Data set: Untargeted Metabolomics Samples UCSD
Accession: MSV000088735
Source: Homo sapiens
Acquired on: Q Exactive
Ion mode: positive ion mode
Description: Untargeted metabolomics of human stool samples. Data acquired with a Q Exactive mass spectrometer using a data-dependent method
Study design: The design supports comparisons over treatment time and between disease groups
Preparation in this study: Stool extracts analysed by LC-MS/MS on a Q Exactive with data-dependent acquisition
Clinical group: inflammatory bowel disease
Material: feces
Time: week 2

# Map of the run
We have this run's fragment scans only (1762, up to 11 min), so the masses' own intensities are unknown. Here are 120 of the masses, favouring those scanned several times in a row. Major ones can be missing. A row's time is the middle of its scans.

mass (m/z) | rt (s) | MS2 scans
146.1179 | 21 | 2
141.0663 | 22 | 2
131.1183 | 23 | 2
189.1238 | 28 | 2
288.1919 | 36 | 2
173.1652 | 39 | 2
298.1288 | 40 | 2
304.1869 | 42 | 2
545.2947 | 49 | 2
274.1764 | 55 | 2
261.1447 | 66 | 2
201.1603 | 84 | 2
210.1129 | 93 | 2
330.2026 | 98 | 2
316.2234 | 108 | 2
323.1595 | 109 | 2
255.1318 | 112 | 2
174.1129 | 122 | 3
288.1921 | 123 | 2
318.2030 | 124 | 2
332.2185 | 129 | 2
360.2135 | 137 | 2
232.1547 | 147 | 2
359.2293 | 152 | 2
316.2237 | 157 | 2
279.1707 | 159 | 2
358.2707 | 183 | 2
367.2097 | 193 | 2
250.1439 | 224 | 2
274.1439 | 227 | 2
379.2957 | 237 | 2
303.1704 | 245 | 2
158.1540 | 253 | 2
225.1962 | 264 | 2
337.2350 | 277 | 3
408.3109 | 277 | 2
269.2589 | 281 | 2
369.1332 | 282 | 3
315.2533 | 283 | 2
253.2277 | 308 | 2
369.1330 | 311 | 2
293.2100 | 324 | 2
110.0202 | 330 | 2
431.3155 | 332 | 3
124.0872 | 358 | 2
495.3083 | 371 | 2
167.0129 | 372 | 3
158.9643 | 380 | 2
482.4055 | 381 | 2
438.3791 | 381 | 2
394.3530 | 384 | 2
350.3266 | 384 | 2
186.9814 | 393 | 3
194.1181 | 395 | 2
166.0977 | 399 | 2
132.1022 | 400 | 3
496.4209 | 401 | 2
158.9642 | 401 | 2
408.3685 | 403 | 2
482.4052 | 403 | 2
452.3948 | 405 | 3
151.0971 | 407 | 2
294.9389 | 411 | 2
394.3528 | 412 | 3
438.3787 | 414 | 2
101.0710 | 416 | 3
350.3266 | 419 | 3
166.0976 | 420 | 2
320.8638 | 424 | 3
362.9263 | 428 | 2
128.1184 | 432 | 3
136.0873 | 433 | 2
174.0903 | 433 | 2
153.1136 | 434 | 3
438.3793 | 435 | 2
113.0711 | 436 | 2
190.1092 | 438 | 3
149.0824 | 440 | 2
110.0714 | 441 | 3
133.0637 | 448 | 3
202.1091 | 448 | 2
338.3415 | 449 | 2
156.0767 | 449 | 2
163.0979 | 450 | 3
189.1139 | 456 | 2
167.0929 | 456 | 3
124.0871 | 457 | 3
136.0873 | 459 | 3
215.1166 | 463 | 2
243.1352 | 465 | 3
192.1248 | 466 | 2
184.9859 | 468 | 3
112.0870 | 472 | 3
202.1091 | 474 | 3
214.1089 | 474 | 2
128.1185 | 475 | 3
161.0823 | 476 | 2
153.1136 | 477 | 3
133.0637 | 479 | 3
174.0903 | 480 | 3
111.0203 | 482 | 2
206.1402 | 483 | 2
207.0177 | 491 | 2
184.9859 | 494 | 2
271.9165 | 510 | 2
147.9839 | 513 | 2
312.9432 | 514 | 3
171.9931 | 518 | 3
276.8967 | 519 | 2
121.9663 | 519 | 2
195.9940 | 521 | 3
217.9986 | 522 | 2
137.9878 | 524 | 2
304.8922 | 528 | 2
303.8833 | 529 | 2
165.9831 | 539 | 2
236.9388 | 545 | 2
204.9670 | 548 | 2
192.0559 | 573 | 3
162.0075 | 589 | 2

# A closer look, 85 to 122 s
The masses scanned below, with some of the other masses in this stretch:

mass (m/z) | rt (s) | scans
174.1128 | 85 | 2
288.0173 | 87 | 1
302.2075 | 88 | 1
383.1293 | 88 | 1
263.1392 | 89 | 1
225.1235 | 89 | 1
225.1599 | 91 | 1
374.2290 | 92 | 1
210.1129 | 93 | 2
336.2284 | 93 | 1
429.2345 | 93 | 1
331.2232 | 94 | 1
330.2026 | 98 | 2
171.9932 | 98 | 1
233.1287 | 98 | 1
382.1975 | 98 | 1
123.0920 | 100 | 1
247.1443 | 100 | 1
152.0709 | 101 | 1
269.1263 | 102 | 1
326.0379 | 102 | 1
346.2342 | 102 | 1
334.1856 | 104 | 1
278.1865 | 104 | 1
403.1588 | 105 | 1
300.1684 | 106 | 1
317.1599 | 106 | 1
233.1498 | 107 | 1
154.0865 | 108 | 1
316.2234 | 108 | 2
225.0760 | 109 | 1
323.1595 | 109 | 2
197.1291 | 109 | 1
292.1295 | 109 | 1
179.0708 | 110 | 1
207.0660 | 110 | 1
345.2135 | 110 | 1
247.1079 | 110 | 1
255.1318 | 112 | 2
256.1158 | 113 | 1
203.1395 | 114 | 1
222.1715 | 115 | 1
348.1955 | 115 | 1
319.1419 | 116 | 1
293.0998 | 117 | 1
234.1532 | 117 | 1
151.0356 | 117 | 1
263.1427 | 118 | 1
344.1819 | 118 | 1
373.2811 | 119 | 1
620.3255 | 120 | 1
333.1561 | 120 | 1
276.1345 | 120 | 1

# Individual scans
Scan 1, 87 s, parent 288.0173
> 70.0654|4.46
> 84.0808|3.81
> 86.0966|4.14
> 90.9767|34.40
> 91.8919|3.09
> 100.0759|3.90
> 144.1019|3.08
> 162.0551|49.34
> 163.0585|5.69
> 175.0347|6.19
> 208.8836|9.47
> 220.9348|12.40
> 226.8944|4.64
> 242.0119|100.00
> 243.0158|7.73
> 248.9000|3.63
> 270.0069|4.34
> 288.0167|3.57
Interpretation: C10H10NO7S+; most likely C10H9NO7S as [M+H]+. No structure assigned. (p = 0.95).
Annotated peaks: 162.0551: C9H8NO2+ (loss of CH2O5S); 242.0119: C9H8NO5S+ (loss of CH2O2); 270.0069: C10H8NO6S+ (loss of H2O); 288.0167: precursor
Ranked candidates for C10H9NO7S [M+H]+: O=C(O)CC1C(=O)Nc2ccc(OS(=O)(=O)O)cc21 (in silico) 0.11; none of these 0.89

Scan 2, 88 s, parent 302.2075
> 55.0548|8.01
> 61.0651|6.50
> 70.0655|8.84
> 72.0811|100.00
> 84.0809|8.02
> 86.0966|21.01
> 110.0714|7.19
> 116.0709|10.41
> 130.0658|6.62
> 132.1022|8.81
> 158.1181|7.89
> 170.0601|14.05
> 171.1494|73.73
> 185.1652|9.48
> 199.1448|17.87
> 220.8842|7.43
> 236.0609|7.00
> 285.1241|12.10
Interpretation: C14H28N3O4+; most likely C14H27N3O4 as [M+H]+. No structure assigned. (p = 0.94).
Annotated peaks: 55.0548: C4H7+; 61.0651: C3H9O+; 70.0655: C4H8N+; 72.0811: C4H10N+; 84.0809: C5H10N+; 86.0966: C5H12N+; 110.0714: C5H8N3+ (loss of C9H20O4); 116.0709: C5H10NO2+ (loss of C9H18N2O2); 130.0658: C9H8N+; 132.1022: C6H14NO2+ (loss of C8H14N2O2); 158.1181: C8H16NO2+ (loss of C6H12N2O2); 171.1494: C9H19N2O+ (loss of C5H9NO3); 185.1652: C10H21N2O+ (loss of C4H7NO3); 199.1448: C10H19N2O2+ (loss of C4H9NO2)

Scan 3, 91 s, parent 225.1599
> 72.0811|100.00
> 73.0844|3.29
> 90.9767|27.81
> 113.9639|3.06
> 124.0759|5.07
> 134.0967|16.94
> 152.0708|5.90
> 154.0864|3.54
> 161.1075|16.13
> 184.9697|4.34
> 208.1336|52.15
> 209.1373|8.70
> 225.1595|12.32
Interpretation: The ion is C12H21N2O2+. (p = 0.99).
Annotated peaks: 72.0811: C4H10N+ (loss of C8H11NO2); 124.0759: C7H10NO+ (loss of C5H11NO); 134.0967: C9H12N+ (loss of C3H9NO2); 152.0708: C8H10NO2+ (loss of C4H11N); 161.1075: C10H13N2+; 208.1336: C12H18NO2+ (loss of NH3); 225.1595: precursor

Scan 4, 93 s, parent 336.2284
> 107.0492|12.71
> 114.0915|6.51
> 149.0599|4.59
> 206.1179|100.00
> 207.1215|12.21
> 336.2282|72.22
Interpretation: C18H30N3O3+; most likely C18H29N3O3 as [M+H]+. No structure assigned. (p = 0.98). Likely class: Phenols.
Annotated peaks: 107.0492: C7H7O+; 114.0915: C6H12NO+; 149.0599: C9H9O2+ (loss of C9H21N3O); 206.1179: C12H16NO2+ (loss of C6H14N2O); 336.2282: precursor
Ranked candidates for C18H29N3O3 [M+H]+: CC(=O)NCCCCNCCCNC(=O)CCc1ccc(O)cc1 (in silico) 0.22; none of these 0.78

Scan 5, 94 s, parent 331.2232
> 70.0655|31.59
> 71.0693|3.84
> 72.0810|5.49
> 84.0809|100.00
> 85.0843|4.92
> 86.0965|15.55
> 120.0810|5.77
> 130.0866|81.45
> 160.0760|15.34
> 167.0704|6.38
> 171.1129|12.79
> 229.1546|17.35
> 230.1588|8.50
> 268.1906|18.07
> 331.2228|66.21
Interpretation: C16H31N2O5+; most likely C16H30N2O5 as [M+H]+. No structure assigned. (p = 0.94). Likely class: Carboxylic acids and derivatives.
Annotated peaks: 70.0655: C4H8N+; 72.0810: C4H10N+; 84.0809: C5H10N+; 86.0965: C5H12N+; 120.0810: C8H10N+; 130.0866: C6H12NO2+; 160.0760: C10H10NO+; 167.0704: C9H11O3+; 171.1129: C8H15N2O2+ (loss of C8H16O3); 229.1546: C11H21N2O3+ (loss of C5H10O2); 268.1906: C15H26NO3+ (loss of CH5NO2); 331.2228: precursor
Ranked candidates for C16H30N2O5 [M+H]+: NC(CCCCNC(=O)CCCCCCCCC(=O)O)C(=O)O (in silico) 0.12; NCCCCC(NC(=O)CCCCCCCCC(=O)O)C(=O)O (in silico) 0.07; none of these 0.81

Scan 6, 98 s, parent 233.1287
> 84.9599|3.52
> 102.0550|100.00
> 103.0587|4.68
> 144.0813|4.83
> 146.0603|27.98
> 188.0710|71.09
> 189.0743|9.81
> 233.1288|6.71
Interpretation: [M+H]+ of C13H16N2O2, probably 2-(dimethylamino)-3-(1H-indol-3-yl)propanoic acid, CN(C)C(Cc1c[nH]c2ccccc12)C(=O)O. (p = 0.78). Likely class: Indoles and derivatives.
Annotated peaks: 102.0550: C4H8NO2+ from *C(C(=O)O)N(C)C; 144.0813: C10H10N+ (loss of C3H7NO2); 146.0603: C9H8NO+ (loss of C4H9NO); 188.0710: C11H10NO2+ (loss of C2H7N); 233.1288: precursor
Ranked candidates for C13H16N2O2 [M+H]+: 2-(dimethylamino)-3-(1H-indol-3-yl)propanoic acid, CN(C)C(Cc1c[nH]c2ccccc12)C(=O)O 0.78; none of these 0.22

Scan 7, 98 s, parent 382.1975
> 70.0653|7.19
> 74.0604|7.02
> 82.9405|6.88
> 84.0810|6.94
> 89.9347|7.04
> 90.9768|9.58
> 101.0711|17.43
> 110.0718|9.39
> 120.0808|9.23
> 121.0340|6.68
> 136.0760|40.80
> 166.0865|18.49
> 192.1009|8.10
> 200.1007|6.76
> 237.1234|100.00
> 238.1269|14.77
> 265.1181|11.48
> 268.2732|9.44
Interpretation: C18H28N3O6+; most likely C18H27N3O6 as [M+H]+. No structure assigned. (p = 0.97).
Annotated peaks: 70.0653: C4H8N+; 74.0604: C3H8NO+; 84.0810: C5H10N+; 101.0711: C4H9N2O+; 110.0718: C5H8N3+; 120.0808: C8H10N+; 136.0760: C8H10NO+; 166.0865: C9H12NO2+; 237.1234: C12H17N2O3+ (loss of C6H11NO3); 265.1181: C13H17N2O4+ (loss of C5H11NO2)
Ranked candidates for C18H27N3O6 [M+H]+: Thr-Tyr-Val, CC(C)C(NC(=O)C(Cc1ccc(O)cc1)NC(=O)C(N)C(C)O)C(=O)O 0.45; none of these 0.55

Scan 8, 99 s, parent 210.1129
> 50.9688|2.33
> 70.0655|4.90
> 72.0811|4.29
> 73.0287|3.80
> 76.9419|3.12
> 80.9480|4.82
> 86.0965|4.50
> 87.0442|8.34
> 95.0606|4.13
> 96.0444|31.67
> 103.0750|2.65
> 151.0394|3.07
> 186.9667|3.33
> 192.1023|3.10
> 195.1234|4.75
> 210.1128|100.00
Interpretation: The ion is C11H16NO3+. (p = 0.99).
Annotated peaks: 70.0655: C4H8N+ (loss of C7H8O3); 72.0811: C4H10N+ (loss of C7H6O3); 73.0287: C3H5O2+ (loss of C8H11NO); 86.0965: C5H12N+ (loss of C6H4O3); 87.0442: C4H7O2+ (loss of C7H9NO); 96.0444: C5H6NO+ (loss of C6H10O2); 103.0750: C5H11O2+ (loss of C6H5NO); 151.0394: C8H7O3+ (loss of C3H9N); 192.1023: C11H14NO2+ (loss of H2O); 210.1128: precursor

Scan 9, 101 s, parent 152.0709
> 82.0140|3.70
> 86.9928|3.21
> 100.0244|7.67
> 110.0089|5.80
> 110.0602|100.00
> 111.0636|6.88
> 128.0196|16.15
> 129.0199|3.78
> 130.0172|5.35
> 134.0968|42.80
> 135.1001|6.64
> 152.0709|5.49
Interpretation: [M+H]+ of C8H9NO2; probably Acetaminophen, CC(=O)Nc1ccc(O)cc1 or a near isomer. (p = 0.86). Likely class: Phenols.
Annotated peaks: 110.0602: C6H8NO+ (loss of C2H2O); 152.0709: precursor
Ranked candidates for C8H9NO2 [M+H]+: Acetaminophen, CC(=O)Nc1ccc(O)cc1 0.45; none of these 0.55

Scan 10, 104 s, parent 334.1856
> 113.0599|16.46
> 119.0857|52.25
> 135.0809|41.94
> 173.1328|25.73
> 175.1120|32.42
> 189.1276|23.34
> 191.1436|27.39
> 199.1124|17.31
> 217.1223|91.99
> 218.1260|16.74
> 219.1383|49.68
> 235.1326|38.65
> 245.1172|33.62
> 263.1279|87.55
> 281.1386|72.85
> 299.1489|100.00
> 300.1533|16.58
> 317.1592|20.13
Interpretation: C15H28NO7+; most likely C15H24O7 as [M+NH4]+. No structure assigned. (p = 0.97).
Annotated peaks: 113.0599: C6H9O2+; 119.0857: C9H11+; 135.0809: C9H11O+; 173.1328: C13H17+; 175.1120: C12H15O+; 189.1276: C13H17O+; 191.1436: C13H19O+; 199.1124: C14H15O+; 217.1223: C14H17O2+; 219.1383: C14H19O2+; 235.1326: C14H19O3+; 245.1172: C15H17O3+; 263.1279: C15H19O4+; 281.1386: C15H21O5+ (loss of 2 H2O + NH3); 299.1489: C15H23O6+ (loss of H2O + NH3); 317.1592: C15H25O7+ (loss of NH3)

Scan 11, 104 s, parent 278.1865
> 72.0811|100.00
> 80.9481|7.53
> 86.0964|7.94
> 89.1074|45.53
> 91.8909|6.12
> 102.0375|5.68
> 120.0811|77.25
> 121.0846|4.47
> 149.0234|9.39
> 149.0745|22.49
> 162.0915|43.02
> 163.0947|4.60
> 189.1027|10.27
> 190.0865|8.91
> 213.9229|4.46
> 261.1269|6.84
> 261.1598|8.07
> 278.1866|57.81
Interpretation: [M+H]+ of C15H23N3O2, probably 2-acetamido-N-(4-aminobutyl)-3-phenylpropanamide, CC(=O)NC(Cc1ccccc1)C(=O)NCCCCN. (p = 0.73). Likely class: Carboxylic acids and derivatives.
Annotated peaks: 72.0811: C4H10N+ from *CCCCN; 86.0964: C5H12N+ (loss of C10H12N2O2); 89.1074: C4H13N2+ from *NCCCCN; 120.0811: C8H10N+ phenylalanine immonium; 162.0915: C10H12NO+ from *C(Cc1ccccc1)NC(C)=O; 189.1027: C11H13N2O+ (loss of C4H11NO); 190.0865: C11H12NO2+ from *C(=O)C(Cc1ccccc1)NC(C)=O; 261.1598: C15H21N2O2+ (loss of NH3); 278.1866: precursor
Ranked candidates for C15H23N3O2 [M+H]+: 2-acetamido-N-(4-aminobutyl)-3-phenylpropanamide, CC(=O)NC(Cc1ccccc1)C(=O)NCCCCN 0.73; none of these 0.27

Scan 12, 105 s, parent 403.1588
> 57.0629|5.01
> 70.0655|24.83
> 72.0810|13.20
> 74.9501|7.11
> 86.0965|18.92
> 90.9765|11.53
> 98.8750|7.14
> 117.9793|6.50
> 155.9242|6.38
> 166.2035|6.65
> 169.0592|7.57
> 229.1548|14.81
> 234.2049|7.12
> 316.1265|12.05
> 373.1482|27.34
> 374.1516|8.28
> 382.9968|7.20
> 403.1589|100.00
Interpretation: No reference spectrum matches. No confident formula. Losses from the precursor: CH2O to 373.1482. Small ions: 86.0965 C5H12N+, 72.0810 C4H10N+, 70.0655 C4H8N+. Possible markers: 86.0965 (leucine or isoleucine immonium), 70.0655 (proline immonium).

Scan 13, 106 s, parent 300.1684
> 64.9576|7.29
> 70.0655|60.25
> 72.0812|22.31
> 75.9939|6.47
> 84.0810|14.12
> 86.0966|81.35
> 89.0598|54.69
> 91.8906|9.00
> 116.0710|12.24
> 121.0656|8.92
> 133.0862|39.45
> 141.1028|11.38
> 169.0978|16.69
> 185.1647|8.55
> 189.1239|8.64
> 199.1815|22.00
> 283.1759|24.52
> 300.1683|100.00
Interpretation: Comes out with scan 11, and the two masses fit one molecule, C15H23N3O2, as [M+H]+ there and [M+Na]+ here. [M+Na]+ of C15H23N3O2, probably 2-acetamido-N-(4-aminobutyl)-3-phenylpropanamide, CC(=O)NC(Cc1ccccc1)C(=O)NCCCCN. (p = 0.70). Likely class: Carboxylic acids and derivatives. Another ion of the same compound would help confirm this.
Annotated peaks: 70.0655: C4H8N+; 72.0812: C4H10N+ from *CCCCN; 84.0810: C5H10N+; 86.0966: C5H12N+; 116.0710: C5H10NO2+ (loss of C10H13N2Na); 121.0656: C8H9O+ (loss of C7H14N3NaO); 141.1028: C7H13N2O+ (loss of C8H10NNaO); 169.0978: C8H13N2O2+ (loss of C7H10NNa); 185.1647: C10H21N2O+ (loss of C5H2NNaO); 300.1683: precursor

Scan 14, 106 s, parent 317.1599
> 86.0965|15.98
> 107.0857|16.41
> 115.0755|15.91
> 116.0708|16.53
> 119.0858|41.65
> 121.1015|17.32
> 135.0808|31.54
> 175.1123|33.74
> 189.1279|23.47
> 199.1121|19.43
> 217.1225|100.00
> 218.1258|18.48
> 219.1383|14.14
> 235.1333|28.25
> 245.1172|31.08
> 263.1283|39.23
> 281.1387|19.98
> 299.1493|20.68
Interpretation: Comes out with scan 10, and together they fit one molecule, C15H24O7, as [M+NH4]+ there and [M+H]+ here. So this ion is probably C15H25O7+.
Annotated peaks: 107.0857: C8H11+; 115.0755: C6H11O2+; 119.0858: C9H11+ (loss of C6H14O7); 121.1015: C9H13+ (loss of C6H12O7); 135.0808: C9H11O+ (loss of C6H14O6); 175.1123: C12H15O+; 189.1279: C13H17O+; 199.1121: C14H15O+; 217.1225: C14H17O2+; 219.1383: C14H19O2+; 235.1333: C14H19O3+; 245.1172: C15H17O3+; 263.1283: C15H19O4+ (loss of 3 H2O); 281.1387: C15H21O5+ (loss of 2 H2O); 299.1493: C15H23O6+ (loss of H2O)

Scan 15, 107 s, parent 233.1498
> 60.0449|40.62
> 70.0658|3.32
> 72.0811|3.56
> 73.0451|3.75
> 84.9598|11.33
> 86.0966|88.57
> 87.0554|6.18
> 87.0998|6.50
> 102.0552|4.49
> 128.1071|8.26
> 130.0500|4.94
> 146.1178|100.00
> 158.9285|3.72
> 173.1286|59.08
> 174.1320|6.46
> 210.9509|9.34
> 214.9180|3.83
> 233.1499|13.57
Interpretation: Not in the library, but it fragments like Ser-Ile (CCC(C)C(NC(=O)C(N)CO)C(=O)O) offset by +14.0157 = +CH2. Likely C10H20N2O4, observed as [M+H]+. Likely change: one more CH2 (methylated form or homolog). The formula is firmer than the structure.
Annotated peaks: 60.0449: C2H6NO+ (loss of C8H15NO3); 70.0658: C4H8N+ (loss of C6H13NO4); 72.0811: C4H10N+ (loss of C6H11NO4); 86.0966: C5H12N+ (loss of C5H9NO4); 87.0554: C3H7N2O+ (loss of C7H14O3); 102.0552: C4H8NO2+ (loss of C6H13NO2); 128.1071: C7H14NO+ (loss of C3H7NO3); 130.0500: C5H8NO3+ (loss of C5H13NO); 146.1178: C7H16NO2+ (loss of C3H5NO2); 173.1286: C8H17N2O2+ (loss of C2H4O2); 233.1499: precursor

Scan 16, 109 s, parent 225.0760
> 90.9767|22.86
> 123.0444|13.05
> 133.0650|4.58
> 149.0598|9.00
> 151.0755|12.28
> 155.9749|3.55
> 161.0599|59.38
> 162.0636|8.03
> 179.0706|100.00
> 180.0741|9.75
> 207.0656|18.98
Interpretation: C11H13O5+; most likely C11H12O5 as [M+H]+. No structure assigned. (p = 0.97).
Annotated peaks: 123.0444: C7H7O2+ (loss of C4H6O3); 133.0650: C9H9O+ (loss of C2H4O4); 149.0598: C9H9O2+ (loss of C2H4O3); 151.0755: C9H11O2+ (loss of C2H2O3); 161.0599: C10H9O2+ (loss of CH2O2 + H2O); 179.0706: C10H11O3+ (loss of CH2O2); 207.0656: C11H11O4+ (loss of H2O)

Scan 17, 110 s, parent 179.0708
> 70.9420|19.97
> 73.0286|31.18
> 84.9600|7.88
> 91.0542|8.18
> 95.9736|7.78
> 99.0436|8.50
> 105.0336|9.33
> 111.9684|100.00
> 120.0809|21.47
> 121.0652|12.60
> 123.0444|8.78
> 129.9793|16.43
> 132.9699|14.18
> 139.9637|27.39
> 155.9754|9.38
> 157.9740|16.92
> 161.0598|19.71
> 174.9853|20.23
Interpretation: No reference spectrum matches. No confident formula. Losses from the precursor: H2O to 161.0598. Small ions: 123.0444 C7H7O2+, 121.0652 C8H9O+, 91.0542 C7H7+, 73.0286 C3H5O2+.

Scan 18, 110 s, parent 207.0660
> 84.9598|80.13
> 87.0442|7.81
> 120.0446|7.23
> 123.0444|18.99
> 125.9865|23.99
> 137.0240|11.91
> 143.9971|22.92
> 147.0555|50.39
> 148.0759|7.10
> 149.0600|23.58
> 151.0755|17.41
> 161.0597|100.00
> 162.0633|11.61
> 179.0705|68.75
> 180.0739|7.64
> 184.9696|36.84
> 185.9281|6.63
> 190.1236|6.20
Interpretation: Comes out with scan 16, and the two masses fit one molecule, C11H12O5, as [M+H]+ there and [M+H-H2O]+ here. So this ion is probably C11H11O4+.
Annotated peaks: 87.0442: C4H7O2+ (loss of C7H4O2); 123.0444: C7H7O2+ (loss of C4H4O2); 137.0240: C7H5O3+ (loss of C4H6O); 149.0600: C9H9O2+ (loss of C2H2O2); 151.0755: C9H11O2+ (loss of C2O2); 161.0597: C10H9O2+ (loss of CH2O2); 179.0705: C10H11O3+ (loss of CO)

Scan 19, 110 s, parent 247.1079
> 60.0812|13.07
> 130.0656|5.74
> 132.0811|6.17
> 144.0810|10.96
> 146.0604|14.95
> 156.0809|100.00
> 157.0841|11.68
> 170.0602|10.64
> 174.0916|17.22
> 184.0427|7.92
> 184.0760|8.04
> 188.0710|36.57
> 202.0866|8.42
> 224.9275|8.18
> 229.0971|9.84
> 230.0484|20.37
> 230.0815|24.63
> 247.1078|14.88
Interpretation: C13H15N2O3+; most likely C13H14N2O3 as [M+H]+. No structure assigned. (p = 0.92).
Annotated peaks: 60.0812: C3H10N+ (loss of C10H5NO3); 130.0656: C9H8N+ (loss of C4H7NO3); 132.0811: C9H10N+ (loss of C4H5NO3); 144.0810: C10H10N+ (loss of C3H5NO3); 146.0604: C9H8NO+ (loss of C4H7NO2); 156.0809: C11H10N+ (loss of C2H5NO3); 170.0602: C11H8NO+ (loss of C2H7NO2); 174.0916: C11H12NO+ (loss of C2H3NO2); 184.0760: C12H10NO+ (loss of CH5NO2); 188.0710: C11H10NO2+ (loss of C2H5NO); 202.0866: C12H12NO2+ (loss of CH3NO); 229.0971: C13H13N2O2+ (loss of H2O); 230.0815: C13H12NO3+ (loss of NH3); 247.1078: precursor
Ranked candidates for C13H14N2O3 [M+H]+: O=C(O)C1Cc2c([nH]c3ccccc23)C(CO)N1 0.43; 2-amino-5-(1H-indol-3-yl)-4-oxopentanoic acid, NC(CC(=O)Cc1c[nH]c2ccccc12)C(=O)O 0.04; none of these 0.53

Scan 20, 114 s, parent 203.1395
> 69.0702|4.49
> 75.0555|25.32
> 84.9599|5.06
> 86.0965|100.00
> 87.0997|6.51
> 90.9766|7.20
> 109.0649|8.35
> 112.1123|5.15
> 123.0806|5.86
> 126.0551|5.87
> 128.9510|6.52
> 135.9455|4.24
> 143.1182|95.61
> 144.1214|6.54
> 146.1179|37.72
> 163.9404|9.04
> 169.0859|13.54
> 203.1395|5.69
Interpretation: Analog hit: Gly-Leu | CC(C)CC(NC(=O)CN)C(=O)O | [M+H]+ | delta +14.0157 | +CH2. Likely C9H18N2O3, observed as [M+H]+. The scaffold is a hypothesis.
Annotated peaks: 75.0555: C2H7N2O+ (loss of C7H12O2); 86.0965: C5H12N+ (loss of C4H7NO3); 109.0649: C7H9O+; 123.0806: C8H11O+; 143.1182: C7H15N2O+ (loss of C2H4O2); 146.1179: C7H16NO2+ (loss of C2H3NO); 203.1395: precursor

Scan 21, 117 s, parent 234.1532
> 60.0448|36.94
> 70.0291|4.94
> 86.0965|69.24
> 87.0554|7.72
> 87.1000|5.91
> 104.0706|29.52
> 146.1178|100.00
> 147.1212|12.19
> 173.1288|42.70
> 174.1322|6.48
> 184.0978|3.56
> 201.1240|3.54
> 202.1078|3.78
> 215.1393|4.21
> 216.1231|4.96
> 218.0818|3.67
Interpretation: C10H21N2O4+; most likely C10H20N2O4 as [M+H]+. No structure assigned. (p = 0.93) Likely class: Carboxylic acids and derivatives. What was isolated is the M+1 isotope of that ion.

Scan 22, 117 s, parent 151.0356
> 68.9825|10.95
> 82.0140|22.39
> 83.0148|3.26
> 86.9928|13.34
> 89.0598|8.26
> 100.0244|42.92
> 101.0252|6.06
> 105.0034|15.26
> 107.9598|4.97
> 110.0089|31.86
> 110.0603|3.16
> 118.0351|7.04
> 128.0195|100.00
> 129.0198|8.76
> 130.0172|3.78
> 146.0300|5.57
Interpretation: Reads as magnesium adduct ion (MgC5H7N2O2+). (p = 0.79)

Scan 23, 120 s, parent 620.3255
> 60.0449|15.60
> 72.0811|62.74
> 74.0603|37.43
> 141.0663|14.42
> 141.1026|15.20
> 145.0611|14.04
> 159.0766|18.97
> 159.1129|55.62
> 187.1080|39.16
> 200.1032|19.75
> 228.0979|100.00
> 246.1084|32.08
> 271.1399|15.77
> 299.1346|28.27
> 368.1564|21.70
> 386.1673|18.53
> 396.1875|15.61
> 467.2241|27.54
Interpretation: C25H46N7O11+; most likely C25H45N7O11 as [M+H]+. No structure assigned. (p = 0.93).
Annotated peaks: 60.0449: C2H6NO+; 72.0811: C4H10N+; 74.0603: C3H8NO+; 141.0663: C6H9N2O2+; 141.1026: C7H13N2O+; 145.0611: C5H9N2O3+; 159.0766: C6H11N2O3+; 159.1129: C7H15N2O2+; 187.1080: C8H15N2O3+; 200.1032: C8H14N3O3+; 228.0979: C9H14N3O4+; 246.1084: C9H16N3O5+; 467.2241: C19H35N2O11+ (loss of C6H11N5)

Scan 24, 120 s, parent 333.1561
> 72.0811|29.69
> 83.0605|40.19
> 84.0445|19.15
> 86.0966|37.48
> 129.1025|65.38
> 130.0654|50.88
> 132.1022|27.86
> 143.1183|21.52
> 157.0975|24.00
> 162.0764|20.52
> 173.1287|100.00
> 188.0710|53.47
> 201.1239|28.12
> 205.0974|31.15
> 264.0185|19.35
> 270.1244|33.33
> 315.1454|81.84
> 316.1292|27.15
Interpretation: C16H21N4O4+; most likely C16H20N4O4 as [M+H]+. No structure assigned. (p = 0.97). Likely class: Carboxylic acids and derivatives.
Annotated peaks: 72.0811: C4H10N+; 83.0605: C4H7N2+; 84.0445: C4H6NO+; 86.0966: C5H12N+; 129.1025: C6H13N2O+; 130.0654: C9H8N+; 132.1022: C6H14NO2+; 143.1183: C7H15N2O+ (loss of C9H6N2O3); 157.0975: C7H13N2O2+ (loss of C9H8N2O2); 162.0764: C6H12NO4+ (loss of C10H9N3); 173.1287: C8H17N2O2+ (loss of C8H4N2O2); 188.0710: C11H10NO2+ (loss of C5H11N3O2); 201.1239: C9H17N2O3+ (loss of C7H4N2O); 205.0974: C11H13N2O2+ (loss of C5H8N2O2); 270.1244: C15H16N3O2+ (loss of CH5NO2); 315.1454: C16H19N4O3+ (loss of H2O); 316.1292: C16H18N3O4+ (loss of NH3)
Ranked candidates for C16H20N4O4 [M+H]+: Glutaminyl-tryptophan, NC(=O)CCC(N)C(=O)NC(Cc1c[nH]c2ccccc12)C(=O)O 0.48; NC(=O)C(N)CCC(=O)NC(Cc1c[nH]c2ccccc12)C(=O)O 0.08; none of these 0.44

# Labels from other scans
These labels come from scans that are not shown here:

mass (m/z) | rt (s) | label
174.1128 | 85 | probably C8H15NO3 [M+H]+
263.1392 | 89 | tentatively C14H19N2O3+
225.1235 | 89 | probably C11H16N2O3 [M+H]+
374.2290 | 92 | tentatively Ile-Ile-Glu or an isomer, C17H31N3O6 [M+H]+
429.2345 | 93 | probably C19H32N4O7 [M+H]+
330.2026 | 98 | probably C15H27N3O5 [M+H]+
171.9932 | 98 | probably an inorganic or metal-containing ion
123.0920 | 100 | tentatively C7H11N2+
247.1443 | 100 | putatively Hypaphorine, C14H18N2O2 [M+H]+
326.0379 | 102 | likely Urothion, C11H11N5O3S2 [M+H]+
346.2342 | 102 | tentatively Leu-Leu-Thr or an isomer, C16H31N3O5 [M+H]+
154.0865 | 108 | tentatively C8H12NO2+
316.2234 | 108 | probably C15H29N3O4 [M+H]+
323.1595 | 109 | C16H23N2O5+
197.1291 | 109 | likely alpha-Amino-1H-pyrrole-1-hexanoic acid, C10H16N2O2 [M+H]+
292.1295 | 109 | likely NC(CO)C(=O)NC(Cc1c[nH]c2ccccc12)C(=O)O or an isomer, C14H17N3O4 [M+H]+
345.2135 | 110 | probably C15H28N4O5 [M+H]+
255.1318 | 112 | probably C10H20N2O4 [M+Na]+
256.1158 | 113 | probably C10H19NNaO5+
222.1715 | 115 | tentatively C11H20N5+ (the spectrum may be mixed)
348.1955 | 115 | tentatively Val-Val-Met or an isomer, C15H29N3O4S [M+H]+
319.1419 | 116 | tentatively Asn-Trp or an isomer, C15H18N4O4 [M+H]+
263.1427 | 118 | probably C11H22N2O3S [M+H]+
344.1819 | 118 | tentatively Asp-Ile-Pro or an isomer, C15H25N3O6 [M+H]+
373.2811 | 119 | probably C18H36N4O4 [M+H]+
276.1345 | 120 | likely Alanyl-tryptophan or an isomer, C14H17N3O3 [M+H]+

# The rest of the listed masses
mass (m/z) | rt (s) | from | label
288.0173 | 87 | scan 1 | probably C10H9NO7S [M+H]+
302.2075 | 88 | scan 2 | probably C14H27N3O4 [M+H]+
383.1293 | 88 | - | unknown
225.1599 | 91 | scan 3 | C12H21N2O2+
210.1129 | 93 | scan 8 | C11H16NO3+
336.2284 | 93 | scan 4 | probably C18H29N3O3 [M+H]+
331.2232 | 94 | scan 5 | probably C16H30N2O5 [M+H]+
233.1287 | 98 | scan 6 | likely 2-(dimethylamino)-3-(1H-indol-3-yl)propanoic acid, C13H16N2O2 [M+H]+
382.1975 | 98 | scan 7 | probably C18H27N3O6 [M+H]+
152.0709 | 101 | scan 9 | likely Acetaminophen or an isomer, C8H9NO2 [M+H]+
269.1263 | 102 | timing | probably [M+Na]+ of the molecule that gives 247.1443 (putatively Hypaphorine)
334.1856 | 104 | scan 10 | probably C15H24O7 [M+NH4]+
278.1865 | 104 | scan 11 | likely 2-acetamido-N-(4-aminobutyl)-3-phenylpropanamide, C15H23N3O2 [M+H]+
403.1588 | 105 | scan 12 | unknown
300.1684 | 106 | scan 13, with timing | probably [M+Na]+ of the molecule that gives 278.1865 (C15H23N3O2)
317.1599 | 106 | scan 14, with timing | probably [M+H]+ of the molecule that gives 334.1856 (C15H24O7)
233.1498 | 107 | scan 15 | probably C10H20N2O4 [M+H]+
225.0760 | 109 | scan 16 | probably C11H12O5 [M+H]+
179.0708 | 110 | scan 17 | unknown
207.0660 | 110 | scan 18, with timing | probably [M+H-H2O]+ of the molecule that gives 225.0760 (C11H12O5)
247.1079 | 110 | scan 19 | probably C13H14N2O3 [M+H]+
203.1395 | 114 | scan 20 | probably C9H18N2O3 [M+H]+
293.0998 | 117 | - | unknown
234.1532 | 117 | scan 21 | perhaps an isotope peak of C10H21N2O4+
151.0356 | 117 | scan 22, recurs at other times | probably a magnesium adduct ion (perhaps background, or a peak's tail)
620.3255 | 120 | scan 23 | probably C25H45N7O11 [M+H]+
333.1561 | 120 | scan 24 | probably C16H20N4O4 [M+H]+

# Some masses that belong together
- At 100 s, 2 masses probably come from one molecule, putatively Hypaphorine (C14H18N2O2): 247.1443 [M+H]+ and 269.1263 [M+Na]+.
- At 104 s, 2 masses probably come from one molecule, C15H24O7: 334.1856 [M+NH4]+ and 317.1599 [M+H]+.
- At 104 s, 2 masses probably come from one molecule, likely 2-acetamido-N-(4-aminobutyl)-3-phenylpropanamide (C15H23N3O2): 278.1865 [M+H]+ and 300.1684 [M+Na]+.
- At 109 s, 2 masses probably come from one molecule, C11H12O5: 225.0760 [M+H]+ and 207.0660 [M+H-H2O]+.